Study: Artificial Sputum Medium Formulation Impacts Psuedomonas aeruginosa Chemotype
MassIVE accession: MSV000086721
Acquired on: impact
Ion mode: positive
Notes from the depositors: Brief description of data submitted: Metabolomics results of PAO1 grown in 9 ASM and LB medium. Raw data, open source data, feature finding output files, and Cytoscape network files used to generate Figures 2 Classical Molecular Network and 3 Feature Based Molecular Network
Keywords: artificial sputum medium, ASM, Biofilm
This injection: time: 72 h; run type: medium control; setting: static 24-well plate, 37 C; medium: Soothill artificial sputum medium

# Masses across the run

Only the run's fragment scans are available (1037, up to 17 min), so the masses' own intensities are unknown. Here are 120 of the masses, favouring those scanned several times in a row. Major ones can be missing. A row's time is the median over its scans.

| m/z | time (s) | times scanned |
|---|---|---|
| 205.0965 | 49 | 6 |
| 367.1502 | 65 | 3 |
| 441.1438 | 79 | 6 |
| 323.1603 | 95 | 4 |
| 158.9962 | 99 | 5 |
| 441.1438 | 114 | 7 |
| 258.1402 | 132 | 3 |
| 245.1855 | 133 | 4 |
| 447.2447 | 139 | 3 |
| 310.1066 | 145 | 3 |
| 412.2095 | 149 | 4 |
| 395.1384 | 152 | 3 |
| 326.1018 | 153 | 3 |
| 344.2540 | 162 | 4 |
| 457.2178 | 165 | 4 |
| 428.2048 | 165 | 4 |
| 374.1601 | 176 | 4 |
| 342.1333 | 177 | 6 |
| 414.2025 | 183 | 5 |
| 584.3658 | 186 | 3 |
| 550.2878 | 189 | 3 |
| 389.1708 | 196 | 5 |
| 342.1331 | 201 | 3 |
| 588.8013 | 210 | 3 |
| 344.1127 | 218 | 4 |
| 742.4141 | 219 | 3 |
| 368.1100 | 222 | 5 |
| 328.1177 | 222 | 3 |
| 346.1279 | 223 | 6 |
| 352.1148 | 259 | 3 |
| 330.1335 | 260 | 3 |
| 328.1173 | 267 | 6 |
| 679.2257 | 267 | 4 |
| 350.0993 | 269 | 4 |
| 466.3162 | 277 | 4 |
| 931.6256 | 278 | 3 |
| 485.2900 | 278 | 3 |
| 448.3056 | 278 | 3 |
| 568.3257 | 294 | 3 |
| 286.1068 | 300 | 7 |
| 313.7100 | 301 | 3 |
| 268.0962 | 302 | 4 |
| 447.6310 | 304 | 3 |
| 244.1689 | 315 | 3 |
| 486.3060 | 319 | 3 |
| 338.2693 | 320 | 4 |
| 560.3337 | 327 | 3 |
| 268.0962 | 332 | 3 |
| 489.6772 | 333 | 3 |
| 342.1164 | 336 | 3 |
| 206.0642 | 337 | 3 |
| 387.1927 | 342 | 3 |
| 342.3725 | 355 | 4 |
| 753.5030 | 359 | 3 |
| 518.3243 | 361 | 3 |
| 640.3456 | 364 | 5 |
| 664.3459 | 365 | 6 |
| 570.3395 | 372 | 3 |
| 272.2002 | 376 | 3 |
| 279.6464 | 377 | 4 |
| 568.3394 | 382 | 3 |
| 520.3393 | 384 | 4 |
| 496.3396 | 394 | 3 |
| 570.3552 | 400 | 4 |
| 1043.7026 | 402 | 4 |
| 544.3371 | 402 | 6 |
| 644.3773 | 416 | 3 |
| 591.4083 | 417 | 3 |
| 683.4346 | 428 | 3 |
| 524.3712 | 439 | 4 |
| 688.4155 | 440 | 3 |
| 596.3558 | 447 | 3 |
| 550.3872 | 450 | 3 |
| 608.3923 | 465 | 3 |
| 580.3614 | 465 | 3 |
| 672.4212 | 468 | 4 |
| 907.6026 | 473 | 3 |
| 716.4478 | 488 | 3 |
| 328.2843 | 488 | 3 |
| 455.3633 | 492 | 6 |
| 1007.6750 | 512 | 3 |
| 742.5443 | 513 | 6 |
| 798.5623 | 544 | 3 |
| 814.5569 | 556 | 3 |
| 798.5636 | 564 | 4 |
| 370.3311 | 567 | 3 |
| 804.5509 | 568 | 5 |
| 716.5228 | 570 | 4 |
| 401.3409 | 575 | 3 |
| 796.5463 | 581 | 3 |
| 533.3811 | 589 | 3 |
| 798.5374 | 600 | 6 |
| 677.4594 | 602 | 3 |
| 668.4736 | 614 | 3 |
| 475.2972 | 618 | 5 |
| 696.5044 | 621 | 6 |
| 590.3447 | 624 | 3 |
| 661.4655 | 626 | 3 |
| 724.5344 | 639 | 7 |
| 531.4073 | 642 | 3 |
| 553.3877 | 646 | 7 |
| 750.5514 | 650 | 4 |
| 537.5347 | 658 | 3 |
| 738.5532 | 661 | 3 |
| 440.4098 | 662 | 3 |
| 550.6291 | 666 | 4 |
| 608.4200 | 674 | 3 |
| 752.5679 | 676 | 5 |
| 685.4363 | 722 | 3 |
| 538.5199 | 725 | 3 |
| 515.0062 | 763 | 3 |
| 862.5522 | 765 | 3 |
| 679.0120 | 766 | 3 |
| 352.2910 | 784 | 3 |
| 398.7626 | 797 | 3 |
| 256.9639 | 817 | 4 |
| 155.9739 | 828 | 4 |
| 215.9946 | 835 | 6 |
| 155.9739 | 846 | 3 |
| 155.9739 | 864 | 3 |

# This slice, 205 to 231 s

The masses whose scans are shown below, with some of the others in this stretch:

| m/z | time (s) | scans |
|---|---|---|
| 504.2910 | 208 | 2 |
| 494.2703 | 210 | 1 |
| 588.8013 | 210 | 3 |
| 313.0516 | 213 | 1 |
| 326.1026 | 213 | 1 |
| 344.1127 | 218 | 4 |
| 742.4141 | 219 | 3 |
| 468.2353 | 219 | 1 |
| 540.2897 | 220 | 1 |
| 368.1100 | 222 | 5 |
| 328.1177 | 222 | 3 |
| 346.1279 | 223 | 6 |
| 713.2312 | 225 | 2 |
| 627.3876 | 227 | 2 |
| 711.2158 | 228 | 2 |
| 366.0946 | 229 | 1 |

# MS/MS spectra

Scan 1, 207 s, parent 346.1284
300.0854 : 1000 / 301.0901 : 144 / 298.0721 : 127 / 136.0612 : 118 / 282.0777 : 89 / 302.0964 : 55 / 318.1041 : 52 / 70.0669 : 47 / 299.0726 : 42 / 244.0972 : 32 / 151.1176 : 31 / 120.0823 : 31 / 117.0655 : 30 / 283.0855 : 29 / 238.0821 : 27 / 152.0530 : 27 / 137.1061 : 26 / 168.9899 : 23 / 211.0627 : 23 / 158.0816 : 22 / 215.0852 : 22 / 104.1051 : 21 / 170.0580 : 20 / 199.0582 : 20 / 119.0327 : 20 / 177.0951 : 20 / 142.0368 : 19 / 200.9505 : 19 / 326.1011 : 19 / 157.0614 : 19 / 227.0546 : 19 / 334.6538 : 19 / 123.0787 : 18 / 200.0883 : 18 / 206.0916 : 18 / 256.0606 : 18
Ion formula probably C18H20NO6+. This scan alone may not settle the call.
Peak assignments: m/z 300.0854 C16H14NO5+ (loss of C2H6O) | m/z 298.0721 C16H12NO5+ | m/z 136.0612 C4H10NO4+

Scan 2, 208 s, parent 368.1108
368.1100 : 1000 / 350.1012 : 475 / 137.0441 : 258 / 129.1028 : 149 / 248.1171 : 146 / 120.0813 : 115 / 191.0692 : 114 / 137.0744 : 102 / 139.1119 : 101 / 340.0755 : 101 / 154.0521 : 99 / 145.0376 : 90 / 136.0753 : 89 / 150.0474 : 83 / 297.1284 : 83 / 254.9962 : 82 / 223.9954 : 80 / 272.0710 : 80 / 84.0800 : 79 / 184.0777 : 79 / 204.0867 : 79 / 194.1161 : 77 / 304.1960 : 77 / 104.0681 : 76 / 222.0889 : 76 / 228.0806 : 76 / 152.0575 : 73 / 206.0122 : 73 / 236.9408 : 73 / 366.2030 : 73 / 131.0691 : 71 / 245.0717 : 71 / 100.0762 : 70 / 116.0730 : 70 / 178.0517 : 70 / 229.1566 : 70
Ion C18H19NNaO6+, likely [M+Na]+ of C18H19NO6; structure open. Another ion of the same compound would help confirm this.
Peak assignments: m/z 368.1100 C18H19NNaO6+ precursor | m/z 350.1012 C18H17NNaO5+ (loss of H2O) | m/z 272.0710 C18H10NO2+ | m/z 248.1171 C16H17NaO+• | m/z 228.0806 C17H10N+ | m/z 222.0889 C13H13NNaO+ | m/z 204.0867 C8H14NO5+ | m/z 191.0692 C11H11O3+ | m/z 139.1119 C9H15O+ | m/z 137.0441 C4H9O5+ | m/z 136.0753 C8H10NO+ | m/z 120.0813 C8H10N+ | m/z 100.0762 C5H10NO+ | m/z 84.0800 C5H10N+

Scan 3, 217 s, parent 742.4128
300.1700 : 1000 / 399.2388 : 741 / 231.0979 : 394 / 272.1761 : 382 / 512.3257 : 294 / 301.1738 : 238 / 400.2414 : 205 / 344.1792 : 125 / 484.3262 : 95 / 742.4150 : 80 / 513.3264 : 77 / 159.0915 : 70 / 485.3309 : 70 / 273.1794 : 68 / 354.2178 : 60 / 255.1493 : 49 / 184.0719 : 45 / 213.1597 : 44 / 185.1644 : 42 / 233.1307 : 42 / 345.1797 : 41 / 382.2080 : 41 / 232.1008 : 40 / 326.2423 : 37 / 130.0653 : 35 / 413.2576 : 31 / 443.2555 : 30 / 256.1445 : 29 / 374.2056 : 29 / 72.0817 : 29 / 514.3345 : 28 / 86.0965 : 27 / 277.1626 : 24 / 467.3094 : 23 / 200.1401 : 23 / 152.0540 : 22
Ion C37H56N7O9+, likely [M+H]+ of C37H55N7O9; structure open.
Peak assignments: m/z 742.4150 C37H56N7O9+ precursor | m/z 354.2178 C21H28N3O2+ | m/z 300.1700 C17H22N3O2+ | m/z 272.1761 C16H22N3O+ | m/z 255.1493 C16H19N2O+ | m/z 213.1597 C11H21N2O2+ | m/z 185.1644 C10H21N2O+ | m/z 159.0915 C10H11N2+

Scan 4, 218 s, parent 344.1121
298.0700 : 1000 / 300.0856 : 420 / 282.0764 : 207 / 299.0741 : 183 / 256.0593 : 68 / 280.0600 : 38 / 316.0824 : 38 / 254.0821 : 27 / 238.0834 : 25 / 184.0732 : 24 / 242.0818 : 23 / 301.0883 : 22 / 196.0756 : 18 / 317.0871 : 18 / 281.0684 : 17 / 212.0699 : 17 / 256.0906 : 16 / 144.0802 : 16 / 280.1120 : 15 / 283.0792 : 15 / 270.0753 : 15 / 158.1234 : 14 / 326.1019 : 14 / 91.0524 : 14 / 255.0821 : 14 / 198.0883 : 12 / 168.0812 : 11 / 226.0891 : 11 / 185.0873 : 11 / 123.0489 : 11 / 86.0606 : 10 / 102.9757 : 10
Composition C18H18NO6+; not identified further.
Peak assignments: m/z 300.0856 C16H14NO5+ (loss of C2H4O) | m/z 298.0700 C16H12NO5+ (loss of C2H6O) | m/z 282.0764 C16H12NO4+ (loss of C2H6O2) | m/z 256.0593 C14H10NO4+ (loss of C4H8O2)

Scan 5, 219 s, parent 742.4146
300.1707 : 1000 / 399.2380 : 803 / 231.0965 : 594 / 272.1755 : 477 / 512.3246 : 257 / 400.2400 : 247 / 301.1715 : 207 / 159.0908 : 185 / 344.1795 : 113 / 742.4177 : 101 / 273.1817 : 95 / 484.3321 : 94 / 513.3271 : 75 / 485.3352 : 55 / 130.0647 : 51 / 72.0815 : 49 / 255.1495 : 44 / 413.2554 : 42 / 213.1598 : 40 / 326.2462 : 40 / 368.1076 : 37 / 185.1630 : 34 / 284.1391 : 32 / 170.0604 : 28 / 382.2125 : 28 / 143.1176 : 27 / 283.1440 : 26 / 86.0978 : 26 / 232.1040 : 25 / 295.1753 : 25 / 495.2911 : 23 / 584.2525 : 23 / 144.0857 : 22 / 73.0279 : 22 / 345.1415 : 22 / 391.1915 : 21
Ion C37H56N7O9+, likely [M+H]+ of C37H55N7O9; structure open.
Peak assignments: m/z 742.4177 C37H56N7O9+ precursor | m/z 300.1707 C17H22N3O2+ | m/z 272.1755 C16H22N3O+ | m/z 255.1495 C16H19N2O+ | m/z 231.0965 C9H15N2O5+ | m/z 159.0908 C10H11N2+ | m/z 130.0647 C9H8N+ | m/z 72.0815 C4H10N+

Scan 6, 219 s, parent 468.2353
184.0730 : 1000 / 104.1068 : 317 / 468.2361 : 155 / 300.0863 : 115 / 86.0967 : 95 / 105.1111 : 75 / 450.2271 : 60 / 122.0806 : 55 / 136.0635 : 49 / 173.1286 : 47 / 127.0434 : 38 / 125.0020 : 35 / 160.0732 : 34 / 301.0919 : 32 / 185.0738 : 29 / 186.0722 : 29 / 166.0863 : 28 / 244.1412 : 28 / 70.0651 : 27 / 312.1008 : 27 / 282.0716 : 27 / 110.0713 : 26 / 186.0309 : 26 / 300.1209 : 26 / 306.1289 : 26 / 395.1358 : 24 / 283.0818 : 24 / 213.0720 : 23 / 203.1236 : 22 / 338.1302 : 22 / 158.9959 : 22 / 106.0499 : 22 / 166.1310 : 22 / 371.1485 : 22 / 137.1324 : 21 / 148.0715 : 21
Low-mass fragments fit 122.0806 C4H12NO3+, 104.1068 C5H14NO+, 86.0967 C5H12N+. Often a marker: 104.1068 (choline); isomers are possible.

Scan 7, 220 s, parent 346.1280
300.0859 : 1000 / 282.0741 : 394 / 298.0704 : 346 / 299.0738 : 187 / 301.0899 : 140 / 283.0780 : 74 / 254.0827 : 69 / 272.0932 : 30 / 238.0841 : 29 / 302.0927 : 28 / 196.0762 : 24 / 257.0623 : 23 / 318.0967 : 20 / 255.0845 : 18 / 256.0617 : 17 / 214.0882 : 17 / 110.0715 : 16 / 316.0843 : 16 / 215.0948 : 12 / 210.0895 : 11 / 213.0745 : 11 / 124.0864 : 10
This mass peaks at the same time as that of scan 2, and the two masses fit one molecule, C18H19NO6, as [M+Na]+ there and [M+H]+ here. So this ion is probably C18H20NO6+.
Peak assignments: m/z 300.0859 C16H14NO5+ (loss of C2H6O) | m/z 298.0704 C16H12NO5+

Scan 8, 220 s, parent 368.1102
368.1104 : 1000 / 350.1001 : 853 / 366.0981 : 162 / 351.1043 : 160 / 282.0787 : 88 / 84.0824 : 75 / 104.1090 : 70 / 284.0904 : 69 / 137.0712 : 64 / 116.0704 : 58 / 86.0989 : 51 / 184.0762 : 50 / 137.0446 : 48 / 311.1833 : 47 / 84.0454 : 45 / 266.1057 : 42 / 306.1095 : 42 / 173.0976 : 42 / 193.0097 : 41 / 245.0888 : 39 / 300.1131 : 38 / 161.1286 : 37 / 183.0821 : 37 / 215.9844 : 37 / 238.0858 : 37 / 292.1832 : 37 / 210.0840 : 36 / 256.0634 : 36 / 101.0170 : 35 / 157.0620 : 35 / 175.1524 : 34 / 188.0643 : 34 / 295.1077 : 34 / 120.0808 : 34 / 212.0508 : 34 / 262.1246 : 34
Ion formula probably C20H18NO6+. This scan alone may not settle the call.

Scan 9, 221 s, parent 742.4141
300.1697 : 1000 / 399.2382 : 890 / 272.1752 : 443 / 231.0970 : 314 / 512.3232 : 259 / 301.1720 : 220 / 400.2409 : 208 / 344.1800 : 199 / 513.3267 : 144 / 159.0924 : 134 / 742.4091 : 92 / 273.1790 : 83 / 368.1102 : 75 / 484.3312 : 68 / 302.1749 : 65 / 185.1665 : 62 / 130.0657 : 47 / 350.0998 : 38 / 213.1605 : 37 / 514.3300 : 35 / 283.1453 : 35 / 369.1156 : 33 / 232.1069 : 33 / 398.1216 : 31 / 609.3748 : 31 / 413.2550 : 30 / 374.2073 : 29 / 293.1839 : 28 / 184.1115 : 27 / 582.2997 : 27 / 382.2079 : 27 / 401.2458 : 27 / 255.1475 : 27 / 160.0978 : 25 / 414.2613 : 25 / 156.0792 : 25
Ion C37H56N7O9+, likely [M+H]+ of C37H55N7O9; structure open.
Peak assignments: m/z 742.4091 C37H56N7O9+ precursor | m/z 300.1697 C17H22N3O2+ | m/z 272.1752 C16H22N3O+ | m/z 231.0970 C9H15N2O5+ | m/z 159.0924 C10H11N2+ | m/z 130.0657 C9H8N+

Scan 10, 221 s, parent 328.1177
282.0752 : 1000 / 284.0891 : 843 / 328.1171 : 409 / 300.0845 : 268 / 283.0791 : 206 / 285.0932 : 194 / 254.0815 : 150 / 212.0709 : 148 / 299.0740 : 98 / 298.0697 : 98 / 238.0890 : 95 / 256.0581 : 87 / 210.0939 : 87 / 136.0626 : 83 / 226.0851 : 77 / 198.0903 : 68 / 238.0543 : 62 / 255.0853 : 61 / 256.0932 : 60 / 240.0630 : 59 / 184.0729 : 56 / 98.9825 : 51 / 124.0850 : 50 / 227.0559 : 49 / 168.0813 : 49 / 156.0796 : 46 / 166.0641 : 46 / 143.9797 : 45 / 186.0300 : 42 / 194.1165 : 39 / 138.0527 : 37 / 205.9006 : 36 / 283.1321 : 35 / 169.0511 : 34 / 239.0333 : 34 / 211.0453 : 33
Ion formula probably C18H18NO5+. Another ion of the same compound would help confirm this.

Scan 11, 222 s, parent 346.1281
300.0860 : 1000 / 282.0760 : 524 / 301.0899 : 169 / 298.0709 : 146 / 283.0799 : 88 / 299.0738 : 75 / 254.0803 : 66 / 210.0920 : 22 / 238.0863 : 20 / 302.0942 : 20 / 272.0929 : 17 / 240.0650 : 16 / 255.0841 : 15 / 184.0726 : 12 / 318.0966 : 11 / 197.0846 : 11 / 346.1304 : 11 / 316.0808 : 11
This mass peaks at the same time as that of scan 2, and together they fit one molecule, C18H19NO6, as [M+Na]+ there and [M+H]+ here. So this ion is probably C18H20NO6+.
Peak assignments: m/z 346.1304 C18H20NO6+ precursor | m/z 300.0860 C16H14NO5+ (loss of C2H6O) | m/z 298.0709 C16H12NO5+ | m/z 282.0760 C16H12NO4+ | m/z 254.0803 C15H12NO3+ (loss of C3H8O3)

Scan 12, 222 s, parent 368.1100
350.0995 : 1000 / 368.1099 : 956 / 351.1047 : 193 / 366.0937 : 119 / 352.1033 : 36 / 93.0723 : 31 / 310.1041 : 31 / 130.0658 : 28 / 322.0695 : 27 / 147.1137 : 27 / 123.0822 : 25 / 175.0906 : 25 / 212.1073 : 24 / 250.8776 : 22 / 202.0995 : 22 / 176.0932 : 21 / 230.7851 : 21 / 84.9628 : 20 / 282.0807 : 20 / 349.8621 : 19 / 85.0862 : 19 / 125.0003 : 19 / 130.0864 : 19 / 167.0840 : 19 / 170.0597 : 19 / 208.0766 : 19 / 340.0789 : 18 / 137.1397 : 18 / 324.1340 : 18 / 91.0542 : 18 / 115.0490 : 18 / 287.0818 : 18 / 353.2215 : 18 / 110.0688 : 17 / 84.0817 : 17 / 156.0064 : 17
Ion formula probably C18H19NNaO6+.
Peak assignments: m/z 368.1099 C18H19NNaO6+ precursor | m/z 350.0995 C18H17NNaO5+ (loss of H2O)

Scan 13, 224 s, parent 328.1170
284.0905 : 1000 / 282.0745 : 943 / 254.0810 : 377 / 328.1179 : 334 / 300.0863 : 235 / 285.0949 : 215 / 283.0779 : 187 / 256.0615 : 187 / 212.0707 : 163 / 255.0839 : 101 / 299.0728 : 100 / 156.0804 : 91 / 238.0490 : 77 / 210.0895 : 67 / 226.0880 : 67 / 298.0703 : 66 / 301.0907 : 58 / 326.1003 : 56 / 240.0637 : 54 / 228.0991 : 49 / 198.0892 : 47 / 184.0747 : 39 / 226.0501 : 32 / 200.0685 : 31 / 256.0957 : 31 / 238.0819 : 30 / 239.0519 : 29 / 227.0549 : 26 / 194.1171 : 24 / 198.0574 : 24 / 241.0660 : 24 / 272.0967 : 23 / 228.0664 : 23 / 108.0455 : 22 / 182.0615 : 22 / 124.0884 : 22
Composition C18H18NO5+; not identified further.
Peak assignments: m/z 328.1179 C18H18NO5+ precursor | m/z 300.0863 C16H14NO5+ (loss of C2H4) | m/z 298.0703 C16H12NO5+ (loss of C2H6) | m/z 284.0905 C16H14NO4+ (loss of C2H4O) | m/z 282.0745 C16H12NO4+ (loss of C2H6O) | m/z 256.0615 C14H10NO4+ (loss of C4H8O) | m/z 254.0810 C15H12NO3+ (loss of C3H6O2) | m/z 238.0490 C14H8NO3+ (loss of C4H10O2) | m/z 212.0707 C13H10NO2+ | m/z 156.0804 C11H10N+

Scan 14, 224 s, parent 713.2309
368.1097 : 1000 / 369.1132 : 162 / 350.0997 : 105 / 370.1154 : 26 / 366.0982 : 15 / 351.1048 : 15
This mass peaks at the same time as that of scan 2, and the two masses fit one molecule, C18H19NO6, as [M+Na]+ there and [2M+Na]+ here. That would make the ion C36H38N2NaO12+.
Peak assignments: m/z 368.1097 C18H19NNaO6+ | m/z 350.0997 C18H17NNaO5+

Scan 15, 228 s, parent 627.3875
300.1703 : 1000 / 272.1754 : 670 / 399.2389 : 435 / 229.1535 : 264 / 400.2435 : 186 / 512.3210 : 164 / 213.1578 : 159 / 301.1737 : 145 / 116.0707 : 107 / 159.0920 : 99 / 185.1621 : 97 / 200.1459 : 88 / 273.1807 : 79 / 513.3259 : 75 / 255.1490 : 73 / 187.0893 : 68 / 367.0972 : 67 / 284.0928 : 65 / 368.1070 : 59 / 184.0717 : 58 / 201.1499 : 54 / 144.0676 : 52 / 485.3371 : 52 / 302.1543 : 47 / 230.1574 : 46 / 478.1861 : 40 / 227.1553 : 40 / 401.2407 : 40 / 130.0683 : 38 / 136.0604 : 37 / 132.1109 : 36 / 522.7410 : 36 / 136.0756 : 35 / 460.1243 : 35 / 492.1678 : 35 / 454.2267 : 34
Ion C33H51N6O6+, likely [M+H]+ of C33H50N6O6; structure open. Likely class: Polypeptides.
Peak assignments: m/z 512.3210 C28H42N5O4+ | m/z 399.2389 C22H31N4O3+ | m/z 302.1543 C21H20NO+ | m/z 300.1703 C17H22N3O2+ | m/z 272.1754 C16H22N3O+ | m/z 255.1490 C16H19N2O+ | m/z 159.0920 C10H11N2+ | m/z 116.0707 C5H10NO2+

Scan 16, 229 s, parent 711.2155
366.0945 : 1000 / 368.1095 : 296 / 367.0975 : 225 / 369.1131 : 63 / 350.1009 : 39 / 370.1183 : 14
Tentative formulas, best first: C32H39O18+, score 0.13; C36H36N2NaO12+, score 0.11.

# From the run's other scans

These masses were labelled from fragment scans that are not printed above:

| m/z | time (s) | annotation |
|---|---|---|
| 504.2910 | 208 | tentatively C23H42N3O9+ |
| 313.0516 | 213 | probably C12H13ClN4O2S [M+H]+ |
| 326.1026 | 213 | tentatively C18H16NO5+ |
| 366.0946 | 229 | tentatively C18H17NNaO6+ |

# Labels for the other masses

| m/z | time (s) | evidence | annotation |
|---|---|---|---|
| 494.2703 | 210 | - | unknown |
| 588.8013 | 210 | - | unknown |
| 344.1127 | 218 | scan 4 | C18H18NO6+ |
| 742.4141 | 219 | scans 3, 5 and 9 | probably C37H55N7O9 [M+H]+ |
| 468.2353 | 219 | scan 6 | unknown |
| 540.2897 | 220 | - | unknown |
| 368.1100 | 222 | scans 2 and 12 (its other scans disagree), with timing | probably [M+Na]+ of the molecule that gives 346.1279 (C18H19NO6) |
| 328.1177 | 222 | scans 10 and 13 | tentatively C18H18NO5+ |
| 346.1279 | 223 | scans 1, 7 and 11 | probably C18H19NO6 [M+H]+ |
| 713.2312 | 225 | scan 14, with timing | probably [2M+Na]+ of the molecule that gives 346.1279 (C18H19NO6) |
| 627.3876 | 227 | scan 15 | probably C33H50N6O6 [M+H]+ |
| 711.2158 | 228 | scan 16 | unknown |

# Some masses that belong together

- At 223 s, 3 masses probably come from one molecule, C18H19NO6: 346.1279 [M+H]+, 368.1100 [M+Na]+ and 713.2312 [2M+Na]+.